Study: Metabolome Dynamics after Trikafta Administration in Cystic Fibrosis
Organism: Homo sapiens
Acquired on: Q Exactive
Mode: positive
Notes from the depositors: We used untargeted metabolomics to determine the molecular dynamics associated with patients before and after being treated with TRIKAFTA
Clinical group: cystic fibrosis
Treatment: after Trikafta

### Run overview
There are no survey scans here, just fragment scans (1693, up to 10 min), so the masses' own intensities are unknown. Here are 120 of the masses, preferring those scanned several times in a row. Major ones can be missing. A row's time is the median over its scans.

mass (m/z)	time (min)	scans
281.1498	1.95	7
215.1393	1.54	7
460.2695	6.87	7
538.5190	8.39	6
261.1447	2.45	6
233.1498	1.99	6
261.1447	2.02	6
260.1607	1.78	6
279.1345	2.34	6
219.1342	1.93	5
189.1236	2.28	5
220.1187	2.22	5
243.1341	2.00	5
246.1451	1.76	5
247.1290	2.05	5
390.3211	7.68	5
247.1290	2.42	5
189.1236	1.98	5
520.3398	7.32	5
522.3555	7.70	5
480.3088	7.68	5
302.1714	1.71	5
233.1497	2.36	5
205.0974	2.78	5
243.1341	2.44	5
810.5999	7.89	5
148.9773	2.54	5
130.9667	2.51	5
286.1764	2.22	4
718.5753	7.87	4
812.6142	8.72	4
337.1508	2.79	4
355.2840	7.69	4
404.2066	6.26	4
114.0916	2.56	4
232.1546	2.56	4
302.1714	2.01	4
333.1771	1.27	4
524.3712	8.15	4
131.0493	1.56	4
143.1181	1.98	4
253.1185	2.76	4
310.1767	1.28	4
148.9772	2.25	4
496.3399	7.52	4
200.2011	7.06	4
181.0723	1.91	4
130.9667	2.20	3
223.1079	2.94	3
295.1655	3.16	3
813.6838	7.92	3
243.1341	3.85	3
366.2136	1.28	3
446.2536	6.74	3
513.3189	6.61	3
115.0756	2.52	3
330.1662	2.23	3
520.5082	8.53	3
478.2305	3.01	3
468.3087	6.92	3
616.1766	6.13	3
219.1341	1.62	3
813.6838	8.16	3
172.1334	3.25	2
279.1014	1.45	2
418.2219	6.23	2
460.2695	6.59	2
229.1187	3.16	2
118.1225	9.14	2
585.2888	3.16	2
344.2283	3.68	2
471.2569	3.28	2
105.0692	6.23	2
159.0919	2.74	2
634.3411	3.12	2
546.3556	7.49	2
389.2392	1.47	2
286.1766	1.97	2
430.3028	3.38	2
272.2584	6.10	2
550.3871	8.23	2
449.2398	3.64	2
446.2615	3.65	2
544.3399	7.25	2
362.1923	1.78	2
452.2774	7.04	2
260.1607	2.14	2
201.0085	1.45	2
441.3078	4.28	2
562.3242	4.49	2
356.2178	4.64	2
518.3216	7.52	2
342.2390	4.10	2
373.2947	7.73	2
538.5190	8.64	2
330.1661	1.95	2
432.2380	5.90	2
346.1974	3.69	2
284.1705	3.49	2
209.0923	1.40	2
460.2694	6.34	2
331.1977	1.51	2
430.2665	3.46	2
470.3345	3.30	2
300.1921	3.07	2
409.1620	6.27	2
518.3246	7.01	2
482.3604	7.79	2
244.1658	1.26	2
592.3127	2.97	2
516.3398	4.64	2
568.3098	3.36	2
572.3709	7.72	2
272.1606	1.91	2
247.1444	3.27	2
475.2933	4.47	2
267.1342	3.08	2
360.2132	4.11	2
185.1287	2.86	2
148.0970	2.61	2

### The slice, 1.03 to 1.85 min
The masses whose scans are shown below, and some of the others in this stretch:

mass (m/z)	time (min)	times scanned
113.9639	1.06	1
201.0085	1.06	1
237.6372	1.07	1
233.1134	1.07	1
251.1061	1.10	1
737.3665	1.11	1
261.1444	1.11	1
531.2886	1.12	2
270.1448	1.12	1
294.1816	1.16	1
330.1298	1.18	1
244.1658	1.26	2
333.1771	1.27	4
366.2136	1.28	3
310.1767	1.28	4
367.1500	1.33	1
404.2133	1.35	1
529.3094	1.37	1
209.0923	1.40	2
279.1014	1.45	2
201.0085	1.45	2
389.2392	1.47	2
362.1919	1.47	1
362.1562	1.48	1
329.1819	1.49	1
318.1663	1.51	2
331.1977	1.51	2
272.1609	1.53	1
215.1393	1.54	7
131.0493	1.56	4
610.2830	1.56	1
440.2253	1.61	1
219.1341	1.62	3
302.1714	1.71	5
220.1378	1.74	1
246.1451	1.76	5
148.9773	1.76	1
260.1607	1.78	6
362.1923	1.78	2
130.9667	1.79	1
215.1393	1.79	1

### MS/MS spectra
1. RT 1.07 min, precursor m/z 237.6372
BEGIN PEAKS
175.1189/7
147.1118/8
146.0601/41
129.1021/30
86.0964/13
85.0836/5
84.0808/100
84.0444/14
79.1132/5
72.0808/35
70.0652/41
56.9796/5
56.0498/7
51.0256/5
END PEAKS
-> Not annotated.

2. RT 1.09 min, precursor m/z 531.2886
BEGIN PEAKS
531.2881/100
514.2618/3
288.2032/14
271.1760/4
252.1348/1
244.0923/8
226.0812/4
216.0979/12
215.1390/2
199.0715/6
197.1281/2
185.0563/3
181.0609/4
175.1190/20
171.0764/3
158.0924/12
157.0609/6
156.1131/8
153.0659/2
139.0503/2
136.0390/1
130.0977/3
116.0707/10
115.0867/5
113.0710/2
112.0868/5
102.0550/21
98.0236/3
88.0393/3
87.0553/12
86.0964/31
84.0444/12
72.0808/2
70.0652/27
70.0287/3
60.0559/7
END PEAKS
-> Ion C21H39N8O8+, likely [M+H]+ of C21H38N8O8; structure open. Likely class: Polypeptides.
Structure candidates for C21H38N8O8 [M+H]+, most likely first: CC(C)CC(NC(=O)C(CCC(=O)O)NC(=O)C(N)CC(N)=O)C(=O)NC(CCCNC(=N)N)C(=O)O (in silico), p=0.15; CCC(C)C(NC(=O)C(CCC(=O)O)NC(=O)C(N)CC(N)=O)C(=O)NC(CCCNC(=N)N)C(=O)O (in silico), p=0.05; other, p=0.80
Assigned peaks: 531.2881 = precursor; 514.2618 = C21H36N7O8+ (loss of NH3); 288.2032 = C12H26N5O3+; 271.1760 = C12H23N4O3+; 252.1348 = C12H18N3O3+; 244.0923 = C9H14N3O5+; 216.0979 = C8H14N3O4+; 215.1390 = C10H19N2O3+; 199.0715 = C8H11N2O4+; 197.1281 = C10H17N2O2+; 181.0609 = C8H9N2O3+; 175.1190 = C6H15N4O2+; 171.0764 = C7H11N2O3+; 158.0924 = C6H12N3O2+; 157.0609 = C6H9N2O3+; 156.1131 = C7H14N3O+; 153.0659 = C7H9N2O2+; 139.0503 = C6H7N2O2+; 136.0390 = C7H6NO2+; 130.0977 = C5H12N3O+; 116.0707 = C5H10NO2+; 115.0867 = C5H11N2O+; 113.0710 = C5H9N2O+; 112.0868 = C5H10N3+; 102.0550 = C4H8NO2+; 98.0236 = C4H4NO2+; 88.0393 = C3H6NO2+; 87.0553 = C3H7N2O+; 86.0964 = C5H12N+; 84.0444 = C4H6NO+; 72.0808 = C4H10N+; 70.0652 = C4H8N+; 70.0287 = C3H4NO+

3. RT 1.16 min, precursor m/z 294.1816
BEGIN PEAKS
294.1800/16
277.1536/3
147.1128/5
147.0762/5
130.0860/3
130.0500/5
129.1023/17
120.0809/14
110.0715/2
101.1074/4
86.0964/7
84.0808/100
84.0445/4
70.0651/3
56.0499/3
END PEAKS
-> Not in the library, but it fragments like a known compound (NCCCCC(NC(=O)Cc1ccccc1)C(=O)O) offset by +29.0265 = +CH3N. That gives C15H23N3O3 ([M+H]+). The link is tentative.
Assigned peaks: 294.1800 = precursor; 277.1536 = C15H21N2O3+ (loss of NH3); 147.1128 = C6H15N2O2+ (loss of C9H9NO); 130.0860 = C6H12NO2+ (loss of C9H12N2O); 129.1023 = C6H13N2O+ (loss of C9H11NO2); 120.0809 = C8H10N+ (loss of C7H14N2O3); 101.1074 = C5H13N2+ (loss of C10H11NO3); 84.0808 = C5H10N+; 56.0499 = C3H6N+

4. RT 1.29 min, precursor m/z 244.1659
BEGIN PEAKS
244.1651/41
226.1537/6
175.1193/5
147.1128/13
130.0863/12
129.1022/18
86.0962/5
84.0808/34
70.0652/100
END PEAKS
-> Ion formula C11H22N3O3+; adduct and structure open. Likely class: Carboxylic acids and derivatives.
Assigned peaks: 244.1651 = precursor; 147.1128 = C6H15N2O2+ (loss of C5H7NO); 130.0863 = C6H12NO2+ (loss of C5H10N2O); 129.1022 = C6H13N2O+ (loss of C5H9NO2); 86.0962 = C5H12N+ (loss of C6H10N2O3); 84.0808 = C5H10N+ (loss of C6H12N2O3); 70.0652 = C4H8N+ (loss of C7H14N2O3)

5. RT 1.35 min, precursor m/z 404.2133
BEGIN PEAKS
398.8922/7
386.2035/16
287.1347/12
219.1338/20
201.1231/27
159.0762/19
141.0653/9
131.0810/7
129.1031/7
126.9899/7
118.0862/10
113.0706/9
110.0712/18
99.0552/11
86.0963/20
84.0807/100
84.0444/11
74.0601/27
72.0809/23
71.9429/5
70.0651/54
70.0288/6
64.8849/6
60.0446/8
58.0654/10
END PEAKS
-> Ion C16H30N5O7+, likely [M+H]+ of C16H29N5O7; structure open. A better scan would help confirm this.
Assigned peaks: 386.2035 = C16H28N5O6+ (loss of H2O); 287.1347 = C11H19N4O5+ (loss of C5H11NO2); 219.1338 = C9H19N2O4+ (loss of C7H11N3O3); 201.1231 = C9H17N2O3+; 159.0762 = C6H11N2O3+; 141.0653 = C6H9N2O2+; 131.0810 = C5H11N2O2+; 129.1031 = C6H13N2O+; 118.0862 = C5H12NO2+; 113.0706 = C5H9N2O+; 110.0712 = C5H8N3+; 99.0552 = C4H7N2O+; 86.0963 = C5H12N+; 84.0807 = C5H10N+; 84.0444 = C4H6NO+; 74.0601 = C3H8NO+; 72.0809 = C4H10N+; 70.0651 = C4H8N+; 70.0288 = C3H4NO+; 60.0446 = C2H6NO+; 58.0654 = C3H8N+

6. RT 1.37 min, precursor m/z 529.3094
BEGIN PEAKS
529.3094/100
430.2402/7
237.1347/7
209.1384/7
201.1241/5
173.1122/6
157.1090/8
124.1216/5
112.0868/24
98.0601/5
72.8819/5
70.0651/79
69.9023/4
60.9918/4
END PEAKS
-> Ion C22H41N8O7+, likely [M+H]+ of C22H40N8O7; structure open. Likely class: Polypeptides.
Structure candidates for C22H40N8O7 [M+H]+, most likely first: CC(C)C(NC(=O)C(NC(=O)CNC(=O)C1CCCN1C(=O)C(N)CCCNC(=N)N)C(C)O)C(=O)O (in silico), p=0.11; other, p=0.89
Assigned peaks: 529.3094 = precursor; 430.2402 = C17H32N7O6+ (loss of C5H9NO); 237.1347 = C11H17N4O2+; 209.1384 = C9H21O5+; 201.1241 = C9H17N2O3+; 157.1090 = C6H13N4O+; 112.0868 = C5H10N3+; 98.0601 = C5H8NO+; 70.0651 = C4H8N+; 60.9918 = CHO3+

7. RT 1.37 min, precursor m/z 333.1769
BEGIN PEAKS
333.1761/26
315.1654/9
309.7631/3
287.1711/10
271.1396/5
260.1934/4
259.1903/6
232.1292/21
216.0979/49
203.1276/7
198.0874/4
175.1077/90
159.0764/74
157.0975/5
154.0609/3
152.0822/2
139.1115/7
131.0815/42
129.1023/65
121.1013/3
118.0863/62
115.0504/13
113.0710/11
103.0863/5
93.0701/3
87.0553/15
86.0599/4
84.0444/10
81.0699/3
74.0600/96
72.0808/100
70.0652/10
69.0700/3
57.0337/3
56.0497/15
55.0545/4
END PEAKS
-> Ion C13H25N4O6+, likely [M+H]+ of C13H24N4O6; structure open. Likely class: Polypeptides.
Structure candidates for C13H24N4O6 [M+H]+, most likely first: CC(C)C(NC(=O)CNC(=O)CNC(=O)C(N)C(C)O)C(=O)O (in silico), p=0.23; other, p=0.77
Assigned peaks: 333.1761 = precursor; 315.1654 = C13H23N4O5+ (loss of H2O); 287.1711 = C12H23N4O4+ (loss of CH2O2); 271.1396 = C11H19N4O4+ (loss of C2H6O2); 232.1292 = C9H18N3O4+ (loss of C4H7NO2); 216.0979 = C8H14N3O4+ (loss of C5H11NO2); 203.1276 = C10H19O4+ (loss of C3H6N4O2); 175.1077 = C7H15N2O3+ (loss of C6H10N2O3); 159.0764 = C6H11N2O3+ (loss of C7H14N2O3); 157.0975 = C7H13N2O2+ (loss of C6H12N2O4); 139.1115 = C9H15O+ (loss of C4H10N4O5); 131.0815 = C5H11N2O2+; 129.1023 = C6H13N2O+; 118.0863 = C5H12NO2+; 115.0504 = C4H7N2O2+; 113.0710 = C5H9N2O+; 103.0863 = C4H11N2O+; 87.0553 = C3H7N2O+; 86.0599 = C4H8NO+; 84.0444 = C4H6NO+; 74.0600 = C3H8NO+; 72.0808 = C4H10N+; 70.0652 = C4H8N+; 56.0497 = C3H6N+; 55.0545 = C4H7+

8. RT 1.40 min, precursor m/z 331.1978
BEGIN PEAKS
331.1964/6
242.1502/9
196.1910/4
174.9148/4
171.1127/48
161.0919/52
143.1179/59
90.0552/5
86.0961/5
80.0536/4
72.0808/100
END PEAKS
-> Ion C14H27N4O5+, likely [M+H]+ of C14H26N4O5; structure open. Likely class: Polypeptides.
Structure candidates for C14H26N4O5 [M+H]+, most likely first: CC(N)C(=O)NC(C(=O)NC(C)C(=O)NC(C)C(=O)O)C(C)C (in silico), p=0.20; CC(NC(=O)C(C)NC(=O)C(C)NC(=O)C(N)C(C)C)C(=O)O (in silico), p=0.03; other, p=0.77
Assigned peaks: 331.1964 = precursor; 242.1502 = C11H20N3O3+ (loss of C3H7NO2); 171.1127 = C8H15N2O2+ (loss of C6H12N2O3); 161.0919 = C6H13N2O3+ (loss of C8H14N2O2); 143.1179 = C7H15N2O+ (loss of C7H12N2O4); 90.0552 = C3H8NO2+; 86.0961 = C5H12N+; 72.0808 = C4H10N+

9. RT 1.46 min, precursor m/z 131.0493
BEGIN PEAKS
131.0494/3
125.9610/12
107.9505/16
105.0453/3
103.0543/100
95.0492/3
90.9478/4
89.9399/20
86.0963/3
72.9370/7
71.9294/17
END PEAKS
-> Cinnamic acid, C9H8O2, [M+H-H2O]+, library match (level 2). SMILES O=C(O)C=Cc1ccccc1. Compound class: Phenylpropanoids and polyketides / Cinnamic acids and derivatives.
Assigned peaks: 131.0494 = precursor; 103.0543 = C8H7+ (loss of CO)

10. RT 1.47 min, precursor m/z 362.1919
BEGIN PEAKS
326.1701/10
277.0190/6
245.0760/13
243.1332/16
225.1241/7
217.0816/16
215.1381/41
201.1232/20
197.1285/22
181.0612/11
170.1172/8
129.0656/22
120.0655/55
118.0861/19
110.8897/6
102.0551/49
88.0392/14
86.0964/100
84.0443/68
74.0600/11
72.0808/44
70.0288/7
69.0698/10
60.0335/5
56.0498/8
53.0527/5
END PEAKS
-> Ion C15H28N3O7+, likely [M+H]+ of C15H27N3O7; structure open. Likely class: Polypeptides.
Structure candidates for C15H27N3O7 [M+H]+, most likely first: Ile-Glu-Thr, CCC(C)C(N)C(=O)NC(CCC(=O)O)C(=O)NC(C(=O)O)C(C)O, p=0.25; Leu-Glu-Thr, CC(C)CC(N)C(=O)NC(CCC(=O)O)C(=O)NC(C(=O)O)C(C)O, p=0.05; other, p=0.70
Assigned peaks: 326.1701 = C15H24N3O5+ (loss of 2 H2O); 245.0760 = C9H13N2O6+ (loss of C6H15NO); 243.1332 = C11H19N2O4+ (loss of C4H9NO3); 225.1241 = C11H17N2O3+ (loss of C4H11NO4); 217.0816 = C8H13N2O5+ (loss of C7H15NO2); 215.1381 = C10H19N2O3+ (loss of C5H9NO4); 201.1232 = C9H17N2O3+ (loss of C6H11NO4); 197.1285 = C10H17N2O2+ (loss of C5H11NO5); 181.0612 = C8H9N2O3+; 170.1172 = C9H16NO2+ (loss of C6H12N2O5); 129.0656 = C5H9N2O2+; 120.0655 = C4H10NO3+; 118.0861 = C5H12NO2+; 102.0551 = C4H8NO2+; 88.0392 = C3H6NO2+; 86.0964 = C5H12N+; 84.0443 = C4H6NO+; 74.0600 = C3H8NO+; 72.0808 = C4H10N+; 70.0288 = C3H4NO+; 69.0698 = C5H9+; 56.0498 = C3H6N+

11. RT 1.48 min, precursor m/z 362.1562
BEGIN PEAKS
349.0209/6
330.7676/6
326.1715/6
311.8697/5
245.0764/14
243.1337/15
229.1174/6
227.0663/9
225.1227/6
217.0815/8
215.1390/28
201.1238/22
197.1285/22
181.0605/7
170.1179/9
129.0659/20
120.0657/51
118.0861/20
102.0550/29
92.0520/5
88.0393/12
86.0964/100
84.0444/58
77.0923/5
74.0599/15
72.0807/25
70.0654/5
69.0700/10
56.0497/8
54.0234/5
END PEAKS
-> Ion C14H24N3O8+, likely [M+H]+ of C14H23N3O8; structure open.
Assigned peaks: 245.0764 = C9H13N2O6+ (loss of C5H11NO2); 243.1337 = C11H19N2O4+ (loss of C3H5NO4); 229.1174 = C10H17N2O4+ (loss of C4H7NO4); 227.0663 = C9H11N2O5+ (loss of C5H13NO3); 225.1227 = C11H17N2O3+ (loss of C3H7NO5); 217.0815 = C8H13N2O5+ (loss of C6H11NO3); 215.1390 = C10H19N2O3+ (loss of C4H5NO5); 201.1238 = C9H17N2O3+ (loss of C5H7NO5); 197.1285 = C10H17N2O2+ (loss of C4H7NO6); 181.0605 = C8H9N2O3+ (loss of C6H15NO5); 170.1179 = C9H16NO2+ (loss of C5H8N2O6); 129.0659 = C5H9N2O2+; 120.0657 = C4H10NO3+; 118.0861 = C5H12NO2+; 102.0550 = C4H8NO2+; 88.0393 = C3H6NO2+; 86.0964 = C5H12N+; 84.0444 = C4H6NO+; 74.0599 = C3H8NO+; 72.0807 = C4H10N+; 70.0654 = C4H8N+; 69.0700 = C5H9+; 56.0497 = C3H6N+

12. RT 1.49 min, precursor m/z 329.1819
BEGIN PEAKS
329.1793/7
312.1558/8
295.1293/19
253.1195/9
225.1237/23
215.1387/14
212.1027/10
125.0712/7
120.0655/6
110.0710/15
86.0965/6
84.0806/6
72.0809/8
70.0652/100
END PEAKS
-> Tentatively Asn-Pro-Val, CC(C)C(NC(=O)C1CCCN1C(=O)C(N)CC(N)=O)C(=O)O or a related isomer (C14H24N4O5, [M+H]+).
Assigned peaks: 329.1793 = precursor; 312.1558 = C14H22N3O5+ (loss of NH3); 225.1237 = C11H17N2O3+ (loss of C3H8N2O2); 215.1387 = C10H19N2O3+ (loss of C4H6N2O2); 212.1027 = C9H14N3O3+ (loss of C5H11NO2); 125.0712 = C6H9N2O+; 120.0655 = C4H10NO3+; 110.0710 = C5H8N3+; 86.0965 = C5H12N+; 84.0806 = C5H10N+; 72.0809 = C4H10N+; 70.0652 = C4H8N+

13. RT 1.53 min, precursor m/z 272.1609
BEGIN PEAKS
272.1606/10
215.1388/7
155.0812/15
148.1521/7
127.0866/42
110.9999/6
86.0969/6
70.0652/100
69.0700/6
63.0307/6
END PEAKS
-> Ion C12H22N3O4+, likely [M+H]+ of C12H21N3O4; structure open.
Structure candidates for C12H21N3O4 [M+H]+, most likely first: Gly-Pro-Val, CC(C)C(NC(=O)C1CCCN1C(=O)CN)C(=O)O, p=0.32; other, p=0.68
Assigned peaks: 272.1606 = precursor; 215.1388 = C10H19N2O3+ (loss of C2H3NO); 155.0812 = C7H11N2O2+ (loss of C5H11NO2); 127.0866 = C6H11N2O+ (loss of C6H11NO3); 86.0969 = C5H12N+ (loss of C7H10N2O4); 70.0652 = C4H8N+; 69.0700 = C5H9+

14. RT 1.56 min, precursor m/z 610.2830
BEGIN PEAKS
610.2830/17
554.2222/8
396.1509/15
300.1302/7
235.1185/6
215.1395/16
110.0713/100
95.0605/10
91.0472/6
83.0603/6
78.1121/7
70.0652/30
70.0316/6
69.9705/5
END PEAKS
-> Ion C26H40N7O10+, likely [M+H]+ of C26H39N7O10; structure open. Likely class: Polypeptides.
Structure candidates for C26H39N7O10 [M+H]+, most likely first: CC(C)C(NC(=O)C1CCCN1C(=O)C(Cc1cnc[nH]1)NC(=O)C(CCC(=O)O)NC(=O)C(N)CCC(=O)O)C(=O)O (in silico), p=0.20; other, p=0.80
Assigned peaks: 610.2830 = precursor; 554.2222 = C22H32N7O10+ (loss of C4H8); 396.1509 = C16H22N5O7+; 300.1302 = C11H18N5O5+; 215.1395 = C10H19N2O3+; 110.0713 = C5H8N3+; 95.0605 = C5H7N2+; 83.0603 = C4H7N2+; 70.0652 = C4H8N+

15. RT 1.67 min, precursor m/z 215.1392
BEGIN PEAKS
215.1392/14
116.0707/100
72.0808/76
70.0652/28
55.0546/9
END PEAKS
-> Ion formula C10H19N2O3+; adduct and structure open. Likely class: Carboxylic acids and derivatives.
Assigned peaks: 215.1392 = precursor; 116.0707 = C5H10NO2+ (loss of C5H9NO); 72.0808 = C4H10N+ (loss of C6H9NO3); 70.0652 = C4H8N+ (loss of C6H11NO3); 55.0546 = C4H7+ (loss of C6H12N2O3)

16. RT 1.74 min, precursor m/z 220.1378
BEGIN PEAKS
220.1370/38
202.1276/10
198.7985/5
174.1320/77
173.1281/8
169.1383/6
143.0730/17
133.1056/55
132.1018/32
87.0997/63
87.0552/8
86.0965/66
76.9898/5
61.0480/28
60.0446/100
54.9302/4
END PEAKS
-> Ion formula C9H19N2O4+; adduct and structure open. What was isolated is the M+1 isotope of that ion.

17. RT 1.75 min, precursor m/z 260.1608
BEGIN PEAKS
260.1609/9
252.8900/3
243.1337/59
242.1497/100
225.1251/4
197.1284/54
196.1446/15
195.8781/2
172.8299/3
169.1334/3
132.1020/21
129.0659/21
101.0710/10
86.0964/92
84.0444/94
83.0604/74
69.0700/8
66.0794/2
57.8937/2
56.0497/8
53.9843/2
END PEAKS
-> Ion C11H22N3O4+, likely [M+H]+ of C11H21N3O4; structure open. Likely class: Carboxylic acids and derivatives.
Structure candidates for C11H21N3O4 [M+H]+, most likely first: Gln-Ile, CCC(C)C(NC(=O)C(N)CCC(N)=O)C(=O)O, p=0.10; Gln-Leu, CC(C)CC(NC(=O)C(N)CCC(N)=O)C(=O)O, p=0.06; other, p=0.84
Assigned peaks: 260.1609 = precursor; 243.1337 = C11H19N2O4+ (loss of NH3); 242.1497 = C11H20N3O3+ (loss of H2O); 197.1284 = C10H17N2O2+ (loss of CH5NO2); 196.1446 = C10H18N3O+ (loss of CH2O2 + H2O); 132.1020 = C6H14NO2+ (loss of C5H8N2O2); 129.0659 = C5H9N2O2+ (loss of C6H13NO2); 101.0710 = C4H9N2O+ (loss of C7H13NO3); 86.0964 = C5H12N+ (loss of C6H10N2O4); 84.0444 = C4H6NO+ (loss of C7H16N2O3); 83.0604 = C4H7N2+ (loss of C7H15NO4); 69.0700 = C5H9+ (loss of C6H13N3O4); 56.0497 = C3H6N+

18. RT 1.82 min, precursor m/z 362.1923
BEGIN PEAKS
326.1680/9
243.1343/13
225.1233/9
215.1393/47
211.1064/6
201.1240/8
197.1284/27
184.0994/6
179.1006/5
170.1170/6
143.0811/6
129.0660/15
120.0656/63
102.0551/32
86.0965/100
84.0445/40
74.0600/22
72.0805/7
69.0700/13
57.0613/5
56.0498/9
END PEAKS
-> Ion C15H28N3O7+, likely [M+H]+ of C15H27N3O7; structure open. Likely class: Polypeptides.
Structure candidates for C15H27N3O7 [M+H]+, most likely first: Ile-Glu-Thr, CCC(C)C(N)C(=O)NC(CCC(=O)O)C(=O)NC(C(=O)O)C(C)O, p=0.25; Leu-Glu-Thr, CC(C)CC(N)C(=O)NC(CCC(=O)O)C(=O)NC(C(=O)O)C(C)O, p=0.05; other, p=0.70
Assigned peaks: 243.1343 = C11H19N2O4+ (loss of C4H9NO3); 225.1233 = C11H17N2O3+ (loss of C4H11NO4); 215.1393 = C10H19N2O3+ (loss of C5H9NO4); 201.1240 = C9H17N2O3+ (loss of C6H11NO4); 197.1284 = C10H17N2O2+ (loss of C5H11NO5); 170.1170 = C9H16NO2+ (loss of C6H12N2O5); 143.0811 = C6H11N2O2+; 129.0660 = C5H9N2O2+; 120.0656 = C4H10NO3+; 102.0551 = C4H8NO2+; 86.0965 = C5H12N+; 84.0445 = C4H6NO+; 74.0600 = C3H8NO+; 72.0805 = C4H10N+; 69.0700 = C5H9+; 56.0498 = C3H6N+

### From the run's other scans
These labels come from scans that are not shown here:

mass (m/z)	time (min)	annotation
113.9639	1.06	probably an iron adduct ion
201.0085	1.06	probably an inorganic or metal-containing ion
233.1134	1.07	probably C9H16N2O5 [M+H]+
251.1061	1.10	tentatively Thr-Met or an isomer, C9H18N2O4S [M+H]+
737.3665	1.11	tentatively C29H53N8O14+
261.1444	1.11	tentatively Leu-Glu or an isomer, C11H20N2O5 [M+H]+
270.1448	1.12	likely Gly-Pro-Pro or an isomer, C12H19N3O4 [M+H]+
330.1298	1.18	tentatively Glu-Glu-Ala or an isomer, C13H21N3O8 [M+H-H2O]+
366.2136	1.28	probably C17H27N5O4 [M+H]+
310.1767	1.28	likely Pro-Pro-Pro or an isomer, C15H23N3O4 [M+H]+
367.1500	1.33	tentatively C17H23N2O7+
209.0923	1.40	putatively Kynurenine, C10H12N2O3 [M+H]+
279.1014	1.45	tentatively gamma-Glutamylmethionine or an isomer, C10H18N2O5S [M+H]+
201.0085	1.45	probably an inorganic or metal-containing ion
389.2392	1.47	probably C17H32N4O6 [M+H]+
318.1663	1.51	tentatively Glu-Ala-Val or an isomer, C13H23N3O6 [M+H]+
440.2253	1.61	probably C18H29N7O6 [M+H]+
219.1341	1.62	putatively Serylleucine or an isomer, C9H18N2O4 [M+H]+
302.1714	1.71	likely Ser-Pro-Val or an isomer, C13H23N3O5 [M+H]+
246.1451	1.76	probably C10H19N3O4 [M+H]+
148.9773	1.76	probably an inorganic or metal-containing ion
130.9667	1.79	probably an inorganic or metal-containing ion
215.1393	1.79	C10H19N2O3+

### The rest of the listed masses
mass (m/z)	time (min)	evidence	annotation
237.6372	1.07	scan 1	unknown
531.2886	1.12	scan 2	probably C21H38N8O8 [M+H]+
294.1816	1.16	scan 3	probably C15H23N3O3 [M+H]+
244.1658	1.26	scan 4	C11H22N3O3+
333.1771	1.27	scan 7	probably C13H24N4O6 [M+H]+
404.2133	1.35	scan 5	probably C16H29N5O7 [M+H]+
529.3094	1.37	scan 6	probably C22H40N8O7 [M+H]+
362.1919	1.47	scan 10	probably C15H27N3O7 [M+H]+
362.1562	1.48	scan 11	probably C14H23N3O8 [M+H]+
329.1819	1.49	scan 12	tentatively Asn-Pro-Val or an isomer, C14H24N4O5 [M+H]+
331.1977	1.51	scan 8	probably C14H26N4O5 [M+H]+
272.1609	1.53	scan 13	probably C12H21N3O4 [M+H]+
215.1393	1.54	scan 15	C10H19N2O3+
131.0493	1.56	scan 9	putatively Cinnamic acid, C9H8O2 [M+H-H2O]+
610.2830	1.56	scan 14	probably C26H39N7O10 [M+H]+
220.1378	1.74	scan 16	perhaps an isotope peak of C9H19N2O4+
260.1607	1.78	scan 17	probably C11H21N3O4 [M+H]+
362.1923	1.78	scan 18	probably C15H27N3O7 [M+H]+